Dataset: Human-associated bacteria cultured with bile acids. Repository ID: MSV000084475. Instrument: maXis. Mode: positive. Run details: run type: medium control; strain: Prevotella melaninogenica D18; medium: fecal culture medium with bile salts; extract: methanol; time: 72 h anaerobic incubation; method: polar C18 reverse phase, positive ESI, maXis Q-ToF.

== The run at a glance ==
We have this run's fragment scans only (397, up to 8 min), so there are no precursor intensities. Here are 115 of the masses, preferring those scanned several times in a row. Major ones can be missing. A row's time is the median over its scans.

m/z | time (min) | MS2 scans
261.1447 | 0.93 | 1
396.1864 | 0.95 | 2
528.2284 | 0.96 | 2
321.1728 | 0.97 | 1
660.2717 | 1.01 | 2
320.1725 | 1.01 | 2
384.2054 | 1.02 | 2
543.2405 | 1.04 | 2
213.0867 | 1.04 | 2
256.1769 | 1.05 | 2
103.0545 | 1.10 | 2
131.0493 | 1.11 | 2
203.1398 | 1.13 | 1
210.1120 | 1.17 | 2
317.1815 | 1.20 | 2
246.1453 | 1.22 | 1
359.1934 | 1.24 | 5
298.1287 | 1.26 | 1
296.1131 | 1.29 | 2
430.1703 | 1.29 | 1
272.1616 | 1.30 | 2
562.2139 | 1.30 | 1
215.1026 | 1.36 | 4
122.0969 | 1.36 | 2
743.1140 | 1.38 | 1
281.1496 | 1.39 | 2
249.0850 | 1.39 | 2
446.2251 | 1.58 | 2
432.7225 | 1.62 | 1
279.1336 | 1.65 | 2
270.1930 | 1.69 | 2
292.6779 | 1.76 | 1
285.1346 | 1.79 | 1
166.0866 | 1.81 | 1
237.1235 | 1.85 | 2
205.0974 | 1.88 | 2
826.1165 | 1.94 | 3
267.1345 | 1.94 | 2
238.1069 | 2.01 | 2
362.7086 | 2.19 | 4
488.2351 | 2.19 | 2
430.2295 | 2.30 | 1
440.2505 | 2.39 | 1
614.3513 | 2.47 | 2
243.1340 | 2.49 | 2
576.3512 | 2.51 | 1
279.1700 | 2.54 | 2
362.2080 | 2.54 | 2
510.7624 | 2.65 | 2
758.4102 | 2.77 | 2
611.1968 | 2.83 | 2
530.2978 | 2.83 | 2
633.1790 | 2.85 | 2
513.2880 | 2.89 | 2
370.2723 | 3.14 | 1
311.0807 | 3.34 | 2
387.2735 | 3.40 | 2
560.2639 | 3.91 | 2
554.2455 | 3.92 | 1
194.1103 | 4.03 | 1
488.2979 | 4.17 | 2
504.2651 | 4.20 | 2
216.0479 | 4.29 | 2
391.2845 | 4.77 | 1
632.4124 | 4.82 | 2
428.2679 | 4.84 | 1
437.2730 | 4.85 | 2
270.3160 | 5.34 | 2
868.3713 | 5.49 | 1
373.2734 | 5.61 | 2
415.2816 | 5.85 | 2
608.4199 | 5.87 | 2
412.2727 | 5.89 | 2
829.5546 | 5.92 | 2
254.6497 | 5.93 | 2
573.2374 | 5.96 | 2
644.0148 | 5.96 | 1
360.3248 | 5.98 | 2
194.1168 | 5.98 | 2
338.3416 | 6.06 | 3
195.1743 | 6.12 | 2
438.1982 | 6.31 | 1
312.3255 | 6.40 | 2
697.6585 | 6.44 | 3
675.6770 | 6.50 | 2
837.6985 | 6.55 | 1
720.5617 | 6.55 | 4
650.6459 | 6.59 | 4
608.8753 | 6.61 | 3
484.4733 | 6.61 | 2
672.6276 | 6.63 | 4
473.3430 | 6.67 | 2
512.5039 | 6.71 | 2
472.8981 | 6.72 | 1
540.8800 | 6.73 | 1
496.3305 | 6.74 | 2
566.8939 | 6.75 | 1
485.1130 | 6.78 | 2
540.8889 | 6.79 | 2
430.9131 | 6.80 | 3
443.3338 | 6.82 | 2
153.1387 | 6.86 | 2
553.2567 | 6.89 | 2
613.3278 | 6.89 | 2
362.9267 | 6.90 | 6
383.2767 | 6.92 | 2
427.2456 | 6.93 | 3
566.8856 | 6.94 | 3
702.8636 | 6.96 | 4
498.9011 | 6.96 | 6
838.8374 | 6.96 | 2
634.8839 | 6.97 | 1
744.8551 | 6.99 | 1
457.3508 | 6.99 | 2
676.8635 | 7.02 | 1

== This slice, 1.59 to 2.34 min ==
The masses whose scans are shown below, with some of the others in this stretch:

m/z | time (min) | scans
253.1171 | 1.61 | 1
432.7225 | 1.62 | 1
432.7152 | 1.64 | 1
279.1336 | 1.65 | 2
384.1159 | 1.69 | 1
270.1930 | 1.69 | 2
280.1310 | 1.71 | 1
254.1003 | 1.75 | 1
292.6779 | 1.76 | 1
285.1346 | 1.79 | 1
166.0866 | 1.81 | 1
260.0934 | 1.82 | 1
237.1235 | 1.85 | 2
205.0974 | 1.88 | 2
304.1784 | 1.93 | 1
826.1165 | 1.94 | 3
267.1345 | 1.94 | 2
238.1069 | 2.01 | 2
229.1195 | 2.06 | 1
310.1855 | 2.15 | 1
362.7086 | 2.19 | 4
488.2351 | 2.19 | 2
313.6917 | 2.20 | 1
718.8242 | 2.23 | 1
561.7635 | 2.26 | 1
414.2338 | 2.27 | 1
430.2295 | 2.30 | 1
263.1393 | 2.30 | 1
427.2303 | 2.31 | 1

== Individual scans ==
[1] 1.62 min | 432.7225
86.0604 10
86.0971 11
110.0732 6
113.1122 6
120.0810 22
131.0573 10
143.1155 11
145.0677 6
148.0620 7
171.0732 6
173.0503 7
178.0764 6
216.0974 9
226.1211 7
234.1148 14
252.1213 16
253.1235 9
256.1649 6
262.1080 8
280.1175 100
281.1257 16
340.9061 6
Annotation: Fragments with one fitting formula: 120.0810 C8H10N+, 86.0971 C5H12N+, 86.0604 C4H8NO+. Possible markers: 120.0810 (phenylalanine immonium).

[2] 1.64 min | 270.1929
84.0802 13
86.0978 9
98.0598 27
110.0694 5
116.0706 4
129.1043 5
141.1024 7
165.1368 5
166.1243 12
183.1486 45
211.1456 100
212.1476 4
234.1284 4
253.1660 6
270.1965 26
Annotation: [M+H]+ of C12H23N5O2; a weak lead is cyclo(L-Leu-Arg), CC(C)CC1NC(=O)C(CCCNC(=N)N)NC1=O or something close to it. (p = 0.51). Class: Carboxylic acids and derivatives.
Annotated peaks:
  m/z 84.0802 C5H10N+
  m/z 98.0598 C5H8NO+
  m/z 116.0706 C5H10NO2+
  m/z 141.1024 C7H13N2O+
  m/z 183.1486 C10H19N2O+ loss of C2H5N3O
  m/z 211.1456 C11H19N2O2+ loss of CH5N3
  m/z 253.1660 C12H21N4O2+ loss of NH3
Structure candidates for C12H23N5O2 [M+H]+, most likely first:
  cyclo(L-Leu-Arg), CC(C)CC1NC(=O)C(CCCNC(=N)N)NC1=O, p=44%
  CCC(C)C1NC(=O)C(CCCNC(=N)N)NC1=O (in silico), p=7%
  something else, p=49%

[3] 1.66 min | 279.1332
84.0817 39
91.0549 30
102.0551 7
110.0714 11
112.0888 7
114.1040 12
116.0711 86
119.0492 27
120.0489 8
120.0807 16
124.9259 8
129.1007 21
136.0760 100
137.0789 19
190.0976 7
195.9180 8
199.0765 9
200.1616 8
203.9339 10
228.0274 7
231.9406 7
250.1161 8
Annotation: [M+H]+ of C14H18N2O4; a weak lead is tyrosyl-proline, NC(Cc1ccc(O)cc1)C(=O)N1CCCC1C(=O)O or something close to it. (p = 0.58). Class: Carboxylic acids and derivatives.
Annotated peaks:
  m/z 84.0817 C5H10N+
  m/z 91.0549 C7H7+
  m/z 102.0551 C4H8NO2+
  m/z 116.0711 C5H10NO2+
  m/z 119.0492 C8H7O+
  m/z 120.0807 C8H10N+
  m/z 136.0760 C8H10NO+
  m/z 199.0765 C13H11O2+
Structure candidates for C14H18N2O4 [M+H]+, most likely first:
  tyrosyl-proline, NC(Cc1ccc(O)cc1)C(=O)N1CCCC1C(=O)O, p=20%
  something else, p=80%

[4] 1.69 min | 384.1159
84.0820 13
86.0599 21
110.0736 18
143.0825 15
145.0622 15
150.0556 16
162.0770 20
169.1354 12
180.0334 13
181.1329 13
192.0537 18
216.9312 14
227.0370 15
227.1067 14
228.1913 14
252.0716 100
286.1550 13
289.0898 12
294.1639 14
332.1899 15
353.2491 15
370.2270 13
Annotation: Tentatively S-N6-succinyladenosine, O=C(O)CC(Nc1ncnc2c1ncn2C1OC(CO)C(O)C1O)C(=O)O (C14H17N5O8, [M+H]+). (p = 0.51).
Annotated peaks:
  m/z 86.0599 C4H8NO+
  m/z 143.0825 C6H11N2O2+
  m/z 150.0556 C8H8NO2+
  m/z 192.0537 C9H8N2O3+•
  m/z 227.1067 C13H13N3O+•
  m/z 252.0716 C8H14NO8+
  m/z 289.0898 C10H15N3O7+•
Structure candidates for C14H17N5O8 [M+H]+, most likely first:
  S-N6-succinyladenosine, O=C(O)CC(Nc1ncnc2c1ncn2C1OC(CO)C(O)C1O)C(=O)O, p=51%
  something else, p=49%

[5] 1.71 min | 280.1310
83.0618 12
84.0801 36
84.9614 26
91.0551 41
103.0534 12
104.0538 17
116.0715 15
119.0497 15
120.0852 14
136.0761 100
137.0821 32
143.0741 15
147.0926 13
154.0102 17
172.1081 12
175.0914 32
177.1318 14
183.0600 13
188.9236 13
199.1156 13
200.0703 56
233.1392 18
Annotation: [M+H]+ of C13H17N3O4; a weak lead is asparaginyl-phenylalanine, NC(=O)CC(N)C(=O)NC(Cc1ccccc1)C(=O)O or something close to it. A better scan would help confirm this. (p = 0.59).
Annotated peaks:
  m/z 84.0801 C5H10N+
  m/z 91.0551 C7H7+
  m/z 103.0534 C8H7+
  m/z 116.0715 C5H10NO2+
  m/z 119.0497 C8H7O+
  m/z 136.0761 C8H10NO+
  m/z 143.0741 C10H9N+•
  m/z 147.0926 C9H11N2+
  m/z 172.1081 C7H14N3O2+
  m/z 200.0703 C12H10NO2+
Structure candidates for C13H17N3O4 [M+H]+, most likely first:
  asparaginyl-phenylalanine, NC(=O)CC(N)C(=O)NC(Cc1ccccc1)C(=O)O, p=22%
  NC(=O)C(Cc1ccccc1)NC(=O)C(N)CC(=O)O, p=7%
  Phe-Asn, NC(=O)CC(NC(=O)C(N)Cc1ccccc1)C(=O)O, p=3%
  something else, p=68%

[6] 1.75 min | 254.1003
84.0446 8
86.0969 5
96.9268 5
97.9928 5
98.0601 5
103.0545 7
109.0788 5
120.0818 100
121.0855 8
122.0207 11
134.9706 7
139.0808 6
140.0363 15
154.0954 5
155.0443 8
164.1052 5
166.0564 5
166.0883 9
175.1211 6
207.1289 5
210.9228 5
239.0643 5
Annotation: Fragments with one fitting formula: 103.0545 C8H7+, 86.0969 C5H12N+, 84.0446 C4H6NO+.

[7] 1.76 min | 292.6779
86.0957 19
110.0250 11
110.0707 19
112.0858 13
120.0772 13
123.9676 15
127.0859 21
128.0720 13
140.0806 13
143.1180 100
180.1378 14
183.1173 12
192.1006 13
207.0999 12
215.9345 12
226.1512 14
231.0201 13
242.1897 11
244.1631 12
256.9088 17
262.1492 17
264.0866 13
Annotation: Fragments with one fitting formula: 86.0957 C5H12N+. Possible markers: 86.0957 (leucine or isoleucine immonium).

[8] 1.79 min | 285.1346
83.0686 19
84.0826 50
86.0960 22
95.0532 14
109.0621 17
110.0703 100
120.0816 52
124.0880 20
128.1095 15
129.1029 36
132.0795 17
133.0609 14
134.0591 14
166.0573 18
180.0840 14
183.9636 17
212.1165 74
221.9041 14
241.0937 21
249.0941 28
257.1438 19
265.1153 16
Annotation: Tentative composition C15H17N4O2+. A better scan would help confirm this.

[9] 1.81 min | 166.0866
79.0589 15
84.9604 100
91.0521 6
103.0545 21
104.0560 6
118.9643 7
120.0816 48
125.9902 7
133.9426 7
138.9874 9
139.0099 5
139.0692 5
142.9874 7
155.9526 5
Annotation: Tentative composition C9H12NO2+. A better scan would help confirm this. Much of the strong signal is not assigned to this ion.

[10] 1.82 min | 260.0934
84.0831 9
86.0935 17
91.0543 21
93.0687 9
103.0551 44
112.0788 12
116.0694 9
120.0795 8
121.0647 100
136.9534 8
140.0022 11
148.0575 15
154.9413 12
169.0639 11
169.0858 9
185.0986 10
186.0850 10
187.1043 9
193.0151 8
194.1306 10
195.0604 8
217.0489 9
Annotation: Tentative composition C14H14NO4+. A better scan would help confirm this. (p = 0.86).
Annotated peaks:
  m/z 91.0543 C7H7+
  m/z 103.0551 C8H7+
  m/z 121.0647 C8H9O+
  m/z 217.0489 C12H9O4+ loss of C2H5N

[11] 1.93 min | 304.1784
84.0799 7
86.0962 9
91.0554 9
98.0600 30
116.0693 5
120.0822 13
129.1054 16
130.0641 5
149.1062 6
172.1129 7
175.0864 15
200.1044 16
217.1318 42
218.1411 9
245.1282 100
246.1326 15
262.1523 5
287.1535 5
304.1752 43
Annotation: [M+H]+ of C15H21N5O2; probably N=C(N)NCCCC1NC(=O)C(Cc2ccccc2)NC1=O or a near isomer. (p = 0.73). Class: Carboxylic acids and derivatives.
Annotated peaks:
  m/z 84.0799 C5H10N+
  m/z 86.0962 C5H12N+
  m/z 98.0600 C5H8NO+
  m/z 172.1129 C12H14N+
  m/z 175.0864 C10H11N2O+
  m/z 217.1318 C11H15N5+•
  m/z 218.1411 C11H16N5+ loss of C4H6O2
  m/z 245.1282 C14H17N2O2+ loss of CH5N3
  m/z 304.1752 C15H22N5O2+ precursor

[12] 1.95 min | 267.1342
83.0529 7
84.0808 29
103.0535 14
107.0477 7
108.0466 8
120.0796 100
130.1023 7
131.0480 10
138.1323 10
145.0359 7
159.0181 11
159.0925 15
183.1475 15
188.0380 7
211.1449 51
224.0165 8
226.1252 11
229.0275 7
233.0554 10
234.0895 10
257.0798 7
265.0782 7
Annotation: Tentative composition C13H19N2O4+.

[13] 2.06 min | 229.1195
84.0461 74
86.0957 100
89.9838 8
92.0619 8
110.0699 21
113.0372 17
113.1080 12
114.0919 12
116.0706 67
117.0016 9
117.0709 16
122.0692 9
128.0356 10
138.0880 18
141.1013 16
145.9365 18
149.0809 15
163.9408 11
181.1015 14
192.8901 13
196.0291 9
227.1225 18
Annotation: Composition C10H17N2O4+; not identified further. A better scan would help confirm this.

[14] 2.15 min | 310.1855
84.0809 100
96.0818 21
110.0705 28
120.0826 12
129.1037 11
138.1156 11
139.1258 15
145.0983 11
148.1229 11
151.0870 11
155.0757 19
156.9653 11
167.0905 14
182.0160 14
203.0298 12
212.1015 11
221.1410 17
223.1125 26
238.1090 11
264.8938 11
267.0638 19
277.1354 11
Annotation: Fragments with one fitting formula: 96.0818 C6H10N+, 84.0809 C5H10N+. Possible markers: 84.0809 (lysine or pipecolate immonium).

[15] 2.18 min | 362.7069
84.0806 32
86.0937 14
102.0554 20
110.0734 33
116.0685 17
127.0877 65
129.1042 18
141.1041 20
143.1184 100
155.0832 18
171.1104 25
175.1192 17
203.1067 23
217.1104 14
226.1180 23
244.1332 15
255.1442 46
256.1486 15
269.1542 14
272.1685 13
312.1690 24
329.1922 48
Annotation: Fragments with one fitting formula: 143.1184 C7H15N2O+, 127.0877 C6H11N2O+, 102.0554 C4H8NO2+, 84.0806 C5H10N+. Possible markers: 84.0806 (lysine or pipecolate immonium).

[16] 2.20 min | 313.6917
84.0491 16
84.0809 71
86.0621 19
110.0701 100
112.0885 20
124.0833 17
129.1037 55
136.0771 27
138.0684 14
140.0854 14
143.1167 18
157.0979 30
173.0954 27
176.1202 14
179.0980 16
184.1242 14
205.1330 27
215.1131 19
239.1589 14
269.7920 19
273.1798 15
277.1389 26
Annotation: Fragments with one fitting formula: 84.0809 C5H10N+. Possible markers: 84.0809 (lysine or pipecolate immonium).

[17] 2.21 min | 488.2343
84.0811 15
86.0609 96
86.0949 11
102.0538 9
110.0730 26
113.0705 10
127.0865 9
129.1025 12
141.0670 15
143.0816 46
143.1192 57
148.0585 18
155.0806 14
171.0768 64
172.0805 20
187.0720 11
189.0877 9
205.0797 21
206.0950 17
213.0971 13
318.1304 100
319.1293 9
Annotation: Likely formula C20H33N5O9 ([M+H]+, ion C20H34N5O9+). (p = 0.73).
Annotated peaks:
  m/z 84.0811 C5H10N+
  m/z 86.0609 C4H8NO+
  m/z 113.0705 C5H9N2O+
  m/z 127.0865 C6H11N2O+
  m/z 129.1025 C6H13N2O+
  m/z 141.0670 C6H9N2O2+
  m/z 143.0816 C6H11N2O2+
  m/z 155.0806 C5H9N5O+•
  m/z 171.0768 C7H11N2O3+
  m/z 187.0720 C7H11N2O4+
  m/z 189.0877 C7H13N2O4+
  m/z 206.0950 C12H14O3+•
  m/z 213.0971 C7H17O7+
  m/z 318.1304 C12H20N3O7+
Structure candidates for C20H33N5O9 [M+H]+, most likely first:
  CC(C)CC(NC(=O)CN)C(=O)N1CC(O)CC1C(=O)NCC(=O)NC(CCC(=O)O)C(=O)O, p=25%
  CCC(C)C(NC(=O)CN)C(=O)N1CC(O)CC1C(=O)NCC(=O)NC(CCC(=O)O)C(=O)O (in silico), p=3%
  something else, p=72%

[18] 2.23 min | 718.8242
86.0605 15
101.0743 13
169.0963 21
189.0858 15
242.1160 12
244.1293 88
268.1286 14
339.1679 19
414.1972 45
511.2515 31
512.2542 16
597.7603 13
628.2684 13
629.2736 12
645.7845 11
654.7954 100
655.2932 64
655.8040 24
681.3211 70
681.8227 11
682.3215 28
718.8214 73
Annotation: Fragments with one fitting formula: 86.0605 C4H8NO+.

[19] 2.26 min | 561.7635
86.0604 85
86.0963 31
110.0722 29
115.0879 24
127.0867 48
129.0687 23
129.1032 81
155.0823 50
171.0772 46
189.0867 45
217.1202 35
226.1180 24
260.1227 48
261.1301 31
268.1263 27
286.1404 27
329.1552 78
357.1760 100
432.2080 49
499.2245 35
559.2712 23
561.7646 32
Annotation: Fragments with one fitting formula: 129.1032 C6H13N2O+, 86.0963 C5H12N+, 86.0604 C4H8NO+. Possible markers: 86.0963 (leucine or isoleucine immonium).

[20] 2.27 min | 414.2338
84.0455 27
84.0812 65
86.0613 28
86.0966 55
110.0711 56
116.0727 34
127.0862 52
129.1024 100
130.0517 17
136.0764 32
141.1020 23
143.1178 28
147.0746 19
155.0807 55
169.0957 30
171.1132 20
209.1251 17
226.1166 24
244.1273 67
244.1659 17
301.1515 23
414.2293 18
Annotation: Likely formula C18H31N5O6 ([M+H]+, ion C18H32N5O6+). (p = 0.85). Class: Polypeptides. A better scan would help confirm this.
Annotated peaks:
  m/z 84.0455 C4H6NO+
  m/z 84.0812 C5H10N+
  m/z 86.0966 C5H12N+
  m/z 110.0711 C5H8N3+
  m/z 127.0862 C6H11N2O+
  m/z 129.1024 C6H13N2O+
  m/z 136.0764 C8H10NO+
  m/z 141.1020 C7H13N2O+
  m/z 143.1178 C7H15N2O+
  m/z 155.0807 C5H9N5O+•
  m/z 169.0957 C6H11N5O+•
  m/z 171.1132 C8H15N2O2+
  m/z 209.1251 C6H17N4O4+
  m/z 244.1659 C11H22N3O3+
  m/z 301.1515 C12H21N4O5+

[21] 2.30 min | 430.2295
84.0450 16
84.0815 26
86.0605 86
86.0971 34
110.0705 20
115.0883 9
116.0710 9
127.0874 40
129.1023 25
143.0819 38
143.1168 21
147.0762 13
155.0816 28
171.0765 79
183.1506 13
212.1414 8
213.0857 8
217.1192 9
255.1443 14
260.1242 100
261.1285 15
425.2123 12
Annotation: Tentative composition C18H32N5O7+. (p = 0.58).
Annotated peaks:
  m/z 84.0450 C4H6NO+
  m/z 84.0815 C5H10N+
  m/z 86.0605 C4H8NO+
  m/z 86.0971 C5H12N+
  m/z 110.0705 C5H8N3+
  m/z 116.0710 C5H10NO2+
  m/z 127.0874 C6H11N2O+
  m/z 129.1023 C6H13N2O+
  m/z 143.0819 C6H11N2O2+
  m/z 147.0762 C5H11N2O3+
  m/z 155.0816 C7H11N2O2+
  m/z 171.0765 C7H11N2O3+
  m/z 183.1506 C10H19N2O+
  m/z 217.1192 C9H17N2O4+
  m/z 260.1242 C10H18N3O5+

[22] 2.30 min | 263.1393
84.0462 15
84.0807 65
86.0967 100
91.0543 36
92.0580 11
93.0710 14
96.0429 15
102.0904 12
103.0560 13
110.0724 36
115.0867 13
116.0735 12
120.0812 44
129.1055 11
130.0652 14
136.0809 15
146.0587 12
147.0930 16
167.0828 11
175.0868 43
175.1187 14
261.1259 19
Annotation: Likely formula C14H18N2O3 ([M+H]+, ion C14H19N2O3+). (p = 0.76).
Annotated peaks:
  m/z 84.0807 C5H10N+
  m/z 86.0967 C5H12N+
  m/z 91.0543 C7H7+
  m/z 93.0710 C7H9+
  m/z 115.0867 C5H11N2O+
  m/z 120.0812 C8H10N+
  m/z 130.0652 C9H8N+
  m/z 175.0868 C10H11N2O+ loss of C4H8O2

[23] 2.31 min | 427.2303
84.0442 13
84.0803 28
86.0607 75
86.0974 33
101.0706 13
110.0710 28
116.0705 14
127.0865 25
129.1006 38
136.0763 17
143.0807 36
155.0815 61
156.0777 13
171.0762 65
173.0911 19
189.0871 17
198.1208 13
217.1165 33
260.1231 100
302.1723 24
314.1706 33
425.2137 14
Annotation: Fragments with one fitting formula: 171.0762 C7H11N2O3+, 136.0763 C8H10NO+, 116.0705 C5H10NO2+, 110.0710 C5H8N3+, 101.0706 C4H9N2O+, 86.0974 C5H12N+, 86.0607 C4H8NO+, 84.0803 C5H10N+, 84.0442 C4H6NO+. Possible markers: 136.0763 (tyrosine immonium), 110.0710 (histidine immonium), 86.0974 (leucine or isoleucine immonium).

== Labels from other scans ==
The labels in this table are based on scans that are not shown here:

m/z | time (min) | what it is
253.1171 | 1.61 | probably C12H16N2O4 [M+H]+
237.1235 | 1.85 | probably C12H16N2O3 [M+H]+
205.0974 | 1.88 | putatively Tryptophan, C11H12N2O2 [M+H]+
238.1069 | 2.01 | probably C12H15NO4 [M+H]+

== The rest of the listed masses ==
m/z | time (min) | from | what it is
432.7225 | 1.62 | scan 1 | no label
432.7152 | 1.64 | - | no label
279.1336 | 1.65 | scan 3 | tentatively tyrosyl-proline or an isomer, C14H18N2O4 [M+H]+
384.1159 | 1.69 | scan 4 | tentatively S-N6-succinyladenosine, C14H17N5O8 [M+H]+
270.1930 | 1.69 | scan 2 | tentatively cyclo(L-Leu-Arg) or an isomer, C12H23N5O2 [M+H]+
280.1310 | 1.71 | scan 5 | tentatively asparaginyl-phenylalanine or an isomer, C13H17N3O4 [M+H]+
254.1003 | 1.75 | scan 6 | no label
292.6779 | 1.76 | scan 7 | no label
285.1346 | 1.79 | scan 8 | tentatively C15H17N4O2+
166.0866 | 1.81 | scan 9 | tentatively C9H12NO2+ (the spectrum may be mixed)
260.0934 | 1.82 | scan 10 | tentatively C14H14NO4+
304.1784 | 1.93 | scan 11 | likely N=C(N)NCCCC1NC(=O)C(Cc2ccccc2)NC1=O or an isomer, C15H21N5O2 [M+H]+
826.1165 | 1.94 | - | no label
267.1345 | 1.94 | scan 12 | tentatively C13H19N2O4+
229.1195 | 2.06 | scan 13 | probably C10H17N2O4+
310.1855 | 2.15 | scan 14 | no label
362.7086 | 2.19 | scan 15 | no label
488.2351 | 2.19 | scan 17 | probably C20H33N5O9 [M+H]+
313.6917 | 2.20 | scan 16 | no label
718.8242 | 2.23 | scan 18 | no label
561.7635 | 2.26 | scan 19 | no label
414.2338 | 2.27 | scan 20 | probably C18H31N5O6 [M+H]+
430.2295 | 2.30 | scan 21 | tentatively C18H32N5O7+
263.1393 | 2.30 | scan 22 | probably C14H18N2O3 [M+H]+
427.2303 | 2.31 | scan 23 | no label